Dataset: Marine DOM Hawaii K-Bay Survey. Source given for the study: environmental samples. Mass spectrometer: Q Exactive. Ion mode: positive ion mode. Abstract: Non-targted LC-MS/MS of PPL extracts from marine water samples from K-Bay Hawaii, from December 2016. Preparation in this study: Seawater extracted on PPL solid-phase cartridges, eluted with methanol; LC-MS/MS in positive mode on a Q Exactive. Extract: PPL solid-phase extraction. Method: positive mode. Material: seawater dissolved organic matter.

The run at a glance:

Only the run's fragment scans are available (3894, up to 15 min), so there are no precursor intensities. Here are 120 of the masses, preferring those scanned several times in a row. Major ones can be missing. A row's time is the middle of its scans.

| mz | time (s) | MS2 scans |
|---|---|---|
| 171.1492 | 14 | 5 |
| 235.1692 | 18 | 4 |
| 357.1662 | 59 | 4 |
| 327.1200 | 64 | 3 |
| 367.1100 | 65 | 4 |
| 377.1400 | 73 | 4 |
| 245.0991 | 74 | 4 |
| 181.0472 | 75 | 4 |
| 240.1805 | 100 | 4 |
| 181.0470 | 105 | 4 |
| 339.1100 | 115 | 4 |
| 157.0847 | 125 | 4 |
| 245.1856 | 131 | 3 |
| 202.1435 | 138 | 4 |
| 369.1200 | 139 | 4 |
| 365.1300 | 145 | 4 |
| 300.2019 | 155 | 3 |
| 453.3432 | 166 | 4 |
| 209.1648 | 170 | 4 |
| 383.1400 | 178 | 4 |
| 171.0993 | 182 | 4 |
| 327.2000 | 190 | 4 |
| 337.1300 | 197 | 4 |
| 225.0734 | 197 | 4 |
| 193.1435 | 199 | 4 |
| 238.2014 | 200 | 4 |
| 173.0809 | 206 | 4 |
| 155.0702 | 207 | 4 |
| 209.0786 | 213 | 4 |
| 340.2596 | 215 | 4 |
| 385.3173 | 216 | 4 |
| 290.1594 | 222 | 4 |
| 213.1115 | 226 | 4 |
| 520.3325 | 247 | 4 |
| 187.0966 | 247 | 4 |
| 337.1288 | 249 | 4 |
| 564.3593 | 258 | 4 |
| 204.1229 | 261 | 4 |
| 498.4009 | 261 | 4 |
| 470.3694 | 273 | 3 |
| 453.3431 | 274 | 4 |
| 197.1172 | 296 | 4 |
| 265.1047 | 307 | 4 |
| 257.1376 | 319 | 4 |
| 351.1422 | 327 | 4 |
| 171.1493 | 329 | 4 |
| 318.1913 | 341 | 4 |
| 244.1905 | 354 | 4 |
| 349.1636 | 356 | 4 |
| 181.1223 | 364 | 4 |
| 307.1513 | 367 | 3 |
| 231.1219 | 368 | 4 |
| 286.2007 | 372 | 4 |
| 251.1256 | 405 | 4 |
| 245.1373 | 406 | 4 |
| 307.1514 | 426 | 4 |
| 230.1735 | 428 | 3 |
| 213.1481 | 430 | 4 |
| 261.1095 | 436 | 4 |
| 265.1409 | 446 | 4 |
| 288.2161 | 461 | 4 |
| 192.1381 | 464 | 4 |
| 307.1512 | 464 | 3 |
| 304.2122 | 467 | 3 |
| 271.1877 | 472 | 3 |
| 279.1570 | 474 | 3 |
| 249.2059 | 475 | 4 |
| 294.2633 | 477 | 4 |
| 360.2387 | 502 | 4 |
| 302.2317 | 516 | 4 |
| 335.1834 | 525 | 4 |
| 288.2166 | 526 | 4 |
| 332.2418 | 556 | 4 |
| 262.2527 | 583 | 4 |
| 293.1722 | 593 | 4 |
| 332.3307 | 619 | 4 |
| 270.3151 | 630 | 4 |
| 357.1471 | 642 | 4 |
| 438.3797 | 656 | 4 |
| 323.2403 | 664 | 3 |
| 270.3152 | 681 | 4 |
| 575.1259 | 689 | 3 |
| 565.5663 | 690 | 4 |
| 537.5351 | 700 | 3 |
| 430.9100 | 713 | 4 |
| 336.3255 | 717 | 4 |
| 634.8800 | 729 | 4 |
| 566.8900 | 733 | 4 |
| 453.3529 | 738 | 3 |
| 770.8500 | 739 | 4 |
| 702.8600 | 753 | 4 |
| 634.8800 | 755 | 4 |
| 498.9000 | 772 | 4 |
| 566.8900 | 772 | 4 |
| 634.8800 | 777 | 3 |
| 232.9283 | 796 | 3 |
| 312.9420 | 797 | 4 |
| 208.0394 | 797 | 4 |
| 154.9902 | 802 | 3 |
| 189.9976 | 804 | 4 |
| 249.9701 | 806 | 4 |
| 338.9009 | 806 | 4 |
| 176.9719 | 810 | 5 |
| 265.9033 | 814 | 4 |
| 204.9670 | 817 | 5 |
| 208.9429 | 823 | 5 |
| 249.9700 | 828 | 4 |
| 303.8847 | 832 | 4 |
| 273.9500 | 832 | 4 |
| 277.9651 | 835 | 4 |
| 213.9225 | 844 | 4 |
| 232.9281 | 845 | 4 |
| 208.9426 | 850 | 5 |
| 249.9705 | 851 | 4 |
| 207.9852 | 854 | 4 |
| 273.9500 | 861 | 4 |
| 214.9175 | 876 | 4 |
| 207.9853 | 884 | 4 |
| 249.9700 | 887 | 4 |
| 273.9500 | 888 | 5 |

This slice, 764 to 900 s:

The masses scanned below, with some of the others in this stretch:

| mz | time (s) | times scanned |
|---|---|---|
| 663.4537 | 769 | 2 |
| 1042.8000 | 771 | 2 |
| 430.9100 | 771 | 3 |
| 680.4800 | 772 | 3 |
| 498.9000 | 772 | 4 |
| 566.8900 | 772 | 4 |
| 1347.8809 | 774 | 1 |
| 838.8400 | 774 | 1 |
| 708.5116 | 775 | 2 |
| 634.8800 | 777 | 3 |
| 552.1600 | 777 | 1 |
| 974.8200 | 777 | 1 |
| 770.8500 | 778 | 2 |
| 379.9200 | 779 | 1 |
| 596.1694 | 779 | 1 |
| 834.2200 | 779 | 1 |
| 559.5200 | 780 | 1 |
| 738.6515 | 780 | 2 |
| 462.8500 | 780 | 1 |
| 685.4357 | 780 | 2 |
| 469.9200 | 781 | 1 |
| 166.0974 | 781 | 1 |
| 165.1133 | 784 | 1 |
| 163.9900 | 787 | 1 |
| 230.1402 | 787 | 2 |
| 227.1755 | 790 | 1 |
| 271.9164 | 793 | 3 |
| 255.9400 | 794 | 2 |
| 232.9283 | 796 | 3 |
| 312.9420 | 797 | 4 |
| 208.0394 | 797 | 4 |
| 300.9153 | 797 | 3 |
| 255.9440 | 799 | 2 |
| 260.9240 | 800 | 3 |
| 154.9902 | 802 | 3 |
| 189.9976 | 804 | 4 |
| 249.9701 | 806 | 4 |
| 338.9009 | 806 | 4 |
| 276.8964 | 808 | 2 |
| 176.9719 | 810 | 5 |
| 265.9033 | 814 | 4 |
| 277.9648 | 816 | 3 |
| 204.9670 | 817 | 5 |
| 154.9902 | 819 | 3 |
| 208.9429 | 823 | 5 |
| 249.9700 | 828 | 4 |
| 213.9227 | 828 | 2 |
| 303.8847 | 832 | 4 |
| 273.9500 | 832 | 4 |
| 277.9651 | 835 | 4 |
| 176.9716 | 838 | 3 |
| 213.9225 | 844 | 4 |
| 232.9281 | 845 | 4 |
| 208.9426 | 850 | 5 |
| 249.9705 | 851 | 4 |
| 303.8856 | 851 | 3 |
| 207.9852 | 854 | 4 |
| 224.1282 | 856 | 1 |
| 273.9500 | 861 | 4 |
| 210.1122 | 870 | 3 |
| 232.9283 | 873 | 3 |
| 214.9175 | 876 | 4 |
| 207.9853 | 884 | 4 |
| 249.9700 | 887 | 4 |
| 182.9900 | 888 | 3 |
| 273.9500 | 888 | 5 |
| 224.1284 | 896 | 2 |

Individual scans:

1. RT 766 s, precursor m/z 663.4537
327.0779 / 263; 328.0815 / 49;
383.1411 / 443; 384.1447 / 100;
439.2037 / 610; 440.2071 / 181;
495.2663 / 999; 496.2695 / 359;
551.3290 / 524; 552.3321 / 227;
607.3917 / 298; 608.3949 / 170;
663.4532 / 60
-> [M+H]+ of Tris(2,4-di-tert-butylphenyl)phosphate (C42H63O4P); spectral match. CC(C)(C)c1ccc(OP(=O)(Oc2ccc(C(C)(C)C)cc2C(C)(C)C)Oc2ccc(C(C)(C)C)cc2C(C)(C)C)c(C(C)(C)C)c1. Belongs to Organic acids and derivatives > Organic phosphoric acids and derivatives.
Peaks: 663.4532: C42H64O4P+ precursor | 607.3917: C38H56O4P+ (C4H8 lost) | 551.3290: C34H48O4P+ | 495.2663: C30H40O4P+ | 439.2037: C26H32O4P+ | 383.1411: C22H24O4P+ | 327.0779: C18H16O4P+

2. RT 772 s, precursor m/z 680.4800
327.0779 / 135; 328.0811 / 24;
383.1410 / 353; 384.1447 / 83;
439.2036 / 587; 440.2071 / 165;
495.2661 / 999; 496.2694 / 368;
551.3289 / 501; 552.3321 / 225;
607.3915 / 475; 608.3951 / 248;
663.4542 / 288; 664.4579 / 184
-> Appears at about the same time as scan 1, and the two masses fit one molecule, C42H63O4P, as [M+H]+ there and [M+NH4]+ here. [M+NH4]+ of C42H63O4P, probably Tris(2,4-di-tert-butylphenyl)phosphate, CC(C)(C)c1ccc(OP(=O)(Oc2ccc(C(C)(C)C)cc2C(C)(C)C)Oc2ccc(C(C)(C)C)cc2C(C)(C)C)c(C(C)(C)C)c1. (p = 0.86). Likely class: Organic phosphoric acids and derivatives.
Peaks: 663.4542: C42H64O4P+ (NH3 lost) | 607.3915: C38H56O4P+ (C4H11N lost) | 551.3289: C34H48O4P+ | 495.2661: C30H40O4P+ | 439.2036: C26H32O4P+ | 383.1410: C22H24O4P+ | 327.0779: C18H16O4P+
Ranked candidates for C42H63O4P [M+NH4]+: Tris(2,4-di-tert-butylphenyl)phosphate, CC(C)(C)c1ccc(OP(=O)(Oc2ccc(C(C)(C)C)cc2C(C)(C)C)Oc2ccc(C(C)(C)C)cc2C(C)(C)C)c(C(C)(C)C)c1 (0.86) | other (0.14)

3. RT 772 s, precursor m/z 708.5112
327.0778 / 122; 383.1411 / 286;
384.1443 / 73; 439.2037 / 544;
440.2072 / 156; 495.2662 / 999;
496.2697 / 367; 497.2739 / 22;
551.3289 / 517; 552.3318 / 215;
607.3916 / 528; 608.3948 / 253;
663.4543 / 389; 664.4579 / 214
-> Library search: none. Tentative formulas, best first: C37H76NO7P2+ 0.18. Losses from the precursor: C2H7N to 663.4543.

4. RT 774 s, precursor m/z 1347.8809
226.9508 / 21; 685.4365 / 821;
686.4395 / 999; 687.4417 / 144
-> Elutes with scan 1, and the two masses fit one molecule, C42H63O4P, as [M+H]+ there and [2M+Na]+ here. The ion is then C84H126NaO8P2+.

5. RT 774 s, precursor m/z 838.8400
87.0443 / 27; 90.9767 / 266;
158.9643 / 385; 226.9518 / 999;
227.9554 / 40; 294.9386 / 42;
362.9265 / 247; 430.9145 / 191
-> Likely salt cluster ion. A better scan would help confirm this. (p = 0.85)

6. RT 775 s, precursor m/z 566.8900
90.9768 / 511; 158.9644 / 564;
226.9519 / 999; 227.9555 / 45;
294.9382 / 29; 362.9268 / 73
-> Likely salt cluster ion. (p = 0.80)

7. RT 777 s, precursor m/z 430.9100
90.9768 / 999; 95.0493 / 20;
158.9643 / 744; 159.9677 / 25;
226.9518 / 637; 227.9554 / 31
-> Likely salt cluster ion. (p = 0.80)

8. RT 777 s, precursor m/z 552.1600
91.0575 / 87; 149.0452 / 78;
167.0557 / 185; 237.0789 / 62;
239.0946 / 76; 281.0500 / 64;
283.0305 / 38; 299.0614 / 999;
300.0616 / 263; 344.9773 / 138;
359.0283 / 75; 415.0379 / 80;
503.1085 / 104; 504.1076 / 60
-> Likely siloxane background ion. (p = 0.95)

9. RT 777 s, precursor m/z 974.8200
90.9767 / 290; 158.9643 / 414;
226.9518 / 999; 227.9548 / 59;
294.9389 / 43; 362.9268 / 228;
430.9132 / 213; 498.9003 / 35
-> Likely salt cluster ion. (p = 0.88)

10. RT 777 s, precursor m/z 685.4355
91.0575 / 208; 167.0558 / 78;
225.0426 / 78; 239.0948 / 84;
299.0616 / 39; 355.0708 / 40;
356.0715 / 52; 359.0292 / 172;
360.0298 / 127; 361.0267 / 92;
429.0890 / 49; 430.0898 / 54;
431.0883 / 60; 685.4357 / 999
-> Likely siloxane background ion. (p = 0.95)

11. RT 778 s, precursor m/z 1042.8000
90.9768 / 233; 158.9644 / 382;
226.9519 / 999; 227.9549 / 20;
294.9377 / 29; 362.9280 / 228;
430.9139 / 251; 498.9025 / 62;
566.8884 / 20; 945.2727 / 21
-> Likely salt cluster ion. (p = 0.90)

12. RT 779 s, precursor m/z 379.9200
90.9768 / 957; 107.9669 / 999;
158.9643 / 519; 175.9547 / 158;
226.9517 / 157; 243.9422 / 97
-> Likely inorganic or metal-containing ion. (p = 0.80)

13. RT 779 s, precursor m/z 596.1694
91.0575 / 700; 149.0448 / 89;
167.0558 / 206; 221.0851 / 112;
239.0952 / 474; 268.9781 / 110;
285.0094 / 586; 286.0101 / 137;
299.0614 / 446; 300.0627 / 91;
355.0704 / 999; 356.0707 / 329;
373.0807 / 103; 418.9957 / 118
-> Likely siloxane background ion. (p = 0.95)

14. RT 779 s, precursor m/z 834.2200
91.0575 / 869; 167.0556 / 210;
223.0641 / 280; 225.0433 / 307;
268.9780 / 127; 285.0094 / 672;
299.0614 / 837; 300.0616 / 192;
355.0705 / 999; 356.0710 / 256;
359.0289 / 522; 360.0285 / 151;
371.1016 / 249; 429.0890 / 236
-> Likely siloxane background ion. (p = 0.95)

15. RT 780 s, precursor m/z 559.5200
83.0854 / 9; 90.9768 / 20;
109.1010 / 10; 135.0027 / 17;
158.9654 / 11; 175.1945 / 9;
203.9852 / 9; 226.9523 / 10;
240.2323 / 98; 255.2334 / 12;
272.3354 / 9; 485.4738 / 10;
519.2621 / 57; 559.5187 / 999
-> Best ion formula, uncertain: C36H67N2O2+. (p = 0.55).
Peaks: 559.5187: C36H67N2O2+ precursor | 485.4738: C34H61O+ (C2H6N2O lost) | 255.2334: C16H31O2+ | 240.2323: C15H30NO+ | 109.1010: C8H13+ | 83.0854: C6H11+
Ranked candidates for C36H66N2O2 [M+H]+: CC(C)(C)C1CC(C(=O)NC2CCC(NC(=O)C3CC(C(C)(C)C)CC(C(C)(C)C)C3)CC2)CC(C(C)(C)C)C1 (0.14) | CC(C)(C)C1CC(C(=O)NC2CCCC(NC(=O)C3CC(C(C)(C)C)CC(C(C)(C)C)C3)C2)CC(C(C)(C)C)C1 (0.04) | other (0.82)

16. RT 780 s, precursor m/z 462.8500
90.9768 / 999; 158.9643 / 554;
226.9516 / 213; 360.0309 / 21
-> Probably not a sample metabolite as such: salt cluster ion, C4H8O10Cl2Na6K+. (p = 0.87)

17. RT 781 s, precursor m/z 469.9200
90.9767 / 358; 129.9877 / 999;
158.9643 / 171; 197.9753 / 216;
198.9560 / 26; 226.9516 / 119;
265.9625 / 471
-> Likely inorganic or metal-containing ion. (p = 0.80)

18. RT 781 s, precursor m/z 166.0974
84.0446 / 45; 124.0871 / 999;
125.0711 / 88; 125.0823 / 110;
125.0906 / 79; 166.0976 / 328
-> Likely formula C8H11N3O ([M+H]+, ion C8H12N3O+). (p = 0.89).
Peaks: 166.0976: C8H12N3O+ precursor | 125.0711: C6H9N2O+ (C2H3N lost) | 124.0871: C6H10N3+ (C2H2O lost) | 84.0446: C4H6NO+ (C4H6N2 lost)
Ranked candidates for C8H11N3O [M+H]+: N-(2,5-dimethylpyrimidin-4-yl)acetamide, CC(=O)Nc1nc(C)ncc1C (in silico) (0.09) | CC(=O)Nc1cnc(C)nc1C (in silico) (0.04) | CC(=O)Nc1nc(C)cnc1C (in silico) (0.04) | other (0.83)

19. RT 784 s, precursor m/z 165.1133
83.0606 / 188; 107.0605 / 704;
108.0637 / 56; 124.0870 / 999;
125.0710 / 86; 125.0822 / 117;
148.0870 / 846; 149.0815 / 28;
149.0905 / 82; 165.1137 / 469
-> Ion formula C8H13N4+; adduct and structure open. (p = 1.00).
Peaks: 165.1137: C8H13N4+ precursor | 148.0870: C8H10N3+ (NH3 lost) | 125.0822: C5H9N4+ (C3H4 lost) | 124.0870: C6H10N3+ (C2H3N lost) | 107.0605: C6H7N2+ (C2H6N2 lost) | 83.0606: C4H7N2+ (C4H6N2 lost)

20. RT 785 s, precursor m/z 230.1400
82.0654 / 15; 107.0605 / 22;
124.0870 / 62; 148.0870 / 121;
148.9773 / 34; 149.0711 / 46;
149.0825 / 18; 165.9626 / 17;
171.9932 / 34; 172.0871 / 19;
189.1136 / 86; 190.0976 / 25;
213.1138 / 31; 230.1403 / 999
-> Ion formula C12H16N5+; adduct and structure open. (p = 1.00). Likely class: Diazines.
Peaks: 230.1403: C12H16N5+ precursor | 213.1138: C12H13N4+ (NH3 lost) | 189.1136: C10H13N4+ (C2H3N lost) | 172.0871: C10H10N3+ (C2H6N2 lost) | 149.0825: C7H9N4+ (C5H7N lost) | 148.0870: C8H10N3+ (C4H6N2 lost) | 124.0870: C6H10N3+ | 107.0605: C6H7N2+ | 82.0654: C5H8N+

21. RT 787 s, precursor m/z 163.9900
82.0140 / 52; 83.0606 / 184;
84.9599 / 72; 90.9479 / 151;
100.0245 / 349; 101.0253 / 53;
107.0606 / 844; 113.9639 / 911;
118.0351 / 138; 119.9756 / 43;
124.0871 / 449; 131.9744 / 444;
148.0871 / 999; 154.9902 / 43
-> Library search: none. No confident formula.

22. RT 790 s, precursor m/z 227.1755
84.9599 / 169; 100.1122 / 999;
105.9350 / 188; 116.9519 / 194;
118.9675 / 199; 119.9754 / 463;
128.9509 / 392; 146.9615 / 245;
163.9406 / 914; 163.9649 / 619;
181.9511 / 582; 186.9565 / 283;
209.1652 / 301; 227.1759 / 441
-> Likely inorganic or metal-containing ion. (p = 0.80)

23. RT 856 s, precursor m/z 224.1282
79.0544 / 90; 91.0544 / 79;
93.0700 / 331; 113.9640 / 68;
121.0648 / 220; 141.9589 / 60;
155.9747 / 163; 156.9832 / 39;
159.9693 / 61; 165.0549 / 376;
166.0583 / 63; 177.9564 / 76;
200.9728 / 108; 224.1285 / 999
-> Ion formula C12H18NO3+; adduct and structure open. (p = 1.00).
Peaks: 224.1285: C12H18NO3+ precursor | 165.0549: C9H9O3+ (C3H9N lost) | 121.0648: C8H9O+ | 93.0700: C7H9+ | 91.0544: C7H7+ | 79.0544: C6H7+

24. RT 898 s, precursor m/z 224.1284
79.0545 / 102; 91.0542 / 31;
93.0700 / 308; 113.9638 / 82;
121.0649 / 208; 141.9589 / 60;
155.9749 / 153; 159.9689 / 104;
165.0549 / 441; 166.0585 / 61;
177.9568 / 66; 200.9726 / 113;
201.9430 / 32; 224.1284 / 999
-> Ion formula C12H18NO3+; adduct and structure open. (p = 1.00).
Peaks: 224.1284: C12H18NO3+ precursor | 165.0549: C9H9O3+ (C3H9N lost) | 121.0649: C8H9O+ | 93.0700: C7H9+ | 91.0542: C7H7+ | 79.0545: C6H7+

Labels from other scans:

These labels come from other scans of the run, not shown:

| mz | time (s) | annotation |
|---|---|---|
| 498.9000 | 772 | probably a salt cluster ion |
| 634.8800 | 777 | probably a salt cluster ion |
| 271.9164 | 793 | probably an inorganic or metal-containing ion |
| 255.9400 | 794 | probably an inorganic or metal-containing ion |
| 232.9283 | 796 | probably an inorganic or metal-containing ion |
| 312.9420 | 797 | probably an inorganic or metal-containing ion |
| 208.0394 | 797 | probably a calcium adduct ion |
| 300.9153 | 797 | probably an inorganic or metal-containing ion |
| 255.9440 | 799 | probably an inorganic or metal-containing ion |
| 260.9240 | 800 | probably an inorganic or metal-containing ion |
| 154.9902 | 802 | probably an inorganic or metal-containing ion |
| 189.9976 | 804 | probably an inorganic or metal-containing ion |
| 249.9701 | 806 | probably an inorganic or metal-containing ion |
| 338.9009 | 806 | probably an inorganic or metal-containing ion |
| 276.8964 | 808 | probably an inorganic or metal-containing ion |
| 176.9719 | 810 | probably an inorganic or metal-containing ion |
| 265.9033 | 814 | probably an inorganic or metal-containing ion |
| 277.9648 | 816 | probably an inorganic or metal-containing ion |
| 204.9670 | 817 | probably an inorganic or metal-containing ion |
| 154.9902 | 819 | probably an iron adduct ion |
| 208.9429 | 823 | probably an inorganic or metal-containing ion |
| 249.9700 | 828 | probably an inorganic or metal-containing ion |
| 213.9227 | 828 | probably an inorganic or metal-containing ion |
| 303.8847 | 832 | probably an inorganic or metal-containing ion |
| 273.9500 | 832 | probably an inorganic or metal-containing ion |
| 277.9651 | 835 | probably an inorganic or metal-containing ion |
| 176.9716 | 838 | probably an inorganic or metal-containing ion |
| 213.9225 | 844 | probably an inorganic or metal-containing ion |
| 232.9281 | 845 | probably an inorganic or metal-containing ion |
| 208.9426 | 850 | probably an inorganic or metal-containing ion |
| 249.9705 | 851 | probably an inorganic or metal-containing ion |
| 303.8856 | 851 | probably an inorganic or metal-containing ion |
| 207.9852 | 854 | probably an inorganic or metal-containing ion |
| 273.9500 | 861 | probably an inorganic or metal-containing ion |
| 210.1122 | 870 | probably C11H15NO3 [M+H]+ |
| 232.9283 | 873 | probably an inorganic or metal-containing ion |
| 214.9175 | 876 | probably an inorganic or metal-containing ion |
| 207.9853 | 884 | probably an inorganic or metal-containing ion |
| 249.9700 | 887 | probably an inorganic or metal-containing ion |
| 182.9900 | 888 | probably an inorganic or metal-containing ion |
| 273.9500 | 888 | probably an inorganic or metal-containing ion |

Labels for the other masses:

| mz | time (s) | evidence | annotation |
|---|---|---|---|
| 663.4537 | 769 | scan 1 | putatively Tris(2,4-di-tert-butylphenyl)phosphate, C42H63O4P [M+H]+, usually a lab contaminant |
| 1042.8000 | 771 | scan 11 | probably a salt cluster ion |
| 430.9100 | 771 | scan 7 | probably a salt cluster ion |
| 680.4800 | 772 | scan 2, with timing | probably [M+NH4]+ of the molecule that gives 663.4537 (putatively Tris(2,4-di-tert-butylphenyl)phosphate), usually a lab contaminant |
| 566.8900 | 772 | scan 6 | probably a salt cluster ion |
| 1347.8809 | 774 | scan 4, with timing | probably [2M+Na]+ of the molecule that gives 663.4537 (putatively Tris(2,4-di-tert-butylphenyl)phosphate), usually a lab contaminant |
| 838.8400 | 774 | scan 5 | probably a salt cluster ion |
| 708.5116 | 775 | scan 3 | unassigned |
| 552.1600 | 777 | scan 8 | probably a siloxane background ion |
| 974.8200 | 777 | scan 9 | probably a salt cluster ion |
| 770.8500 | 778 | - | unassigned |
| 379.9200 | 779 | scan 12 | probably an inorganic or metal-containing ion |
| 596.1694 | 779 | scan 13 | probably a siloxane background ion |
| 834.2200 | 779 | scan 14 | probably a siloxane background ion |
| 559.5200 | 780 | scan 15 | tentatively C36H67N2O2+ |
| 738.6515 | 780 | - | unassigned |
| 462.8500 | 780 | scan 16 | probably a salt cluster ion |
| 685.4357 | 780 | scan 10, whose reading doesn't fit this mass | unassigned |
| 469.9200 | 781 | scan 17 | probably an inorganic or metal-containing ion |
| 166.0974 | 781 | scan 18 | probably C8H11N3O [M+H]+ |
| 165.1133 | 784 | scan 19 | C8H13N4+ |
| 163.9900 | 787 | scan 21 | unassigned |
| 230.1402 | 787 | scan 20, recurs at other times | C12H16N5+ (perhaps background, or a peak's tail) |
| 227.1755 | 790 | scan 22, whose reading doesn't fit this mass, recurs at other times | unassigned (perhaps background, or a peak's tail) |
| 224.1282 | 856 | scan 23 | C12H18NO3+ |
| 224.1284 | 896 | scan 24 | C12H18NO3+ |

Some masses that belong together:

- At 769 s, 3 masses probably come from one molecule, putatively Tris(2,4-di-tert-butylphenyl)phosphate (C42H63O4P), usually a lab contaminant: 663.4537 [M+H]+, 680.4800 [M+NH4]+ and 1347.8809 [2M+Na]+.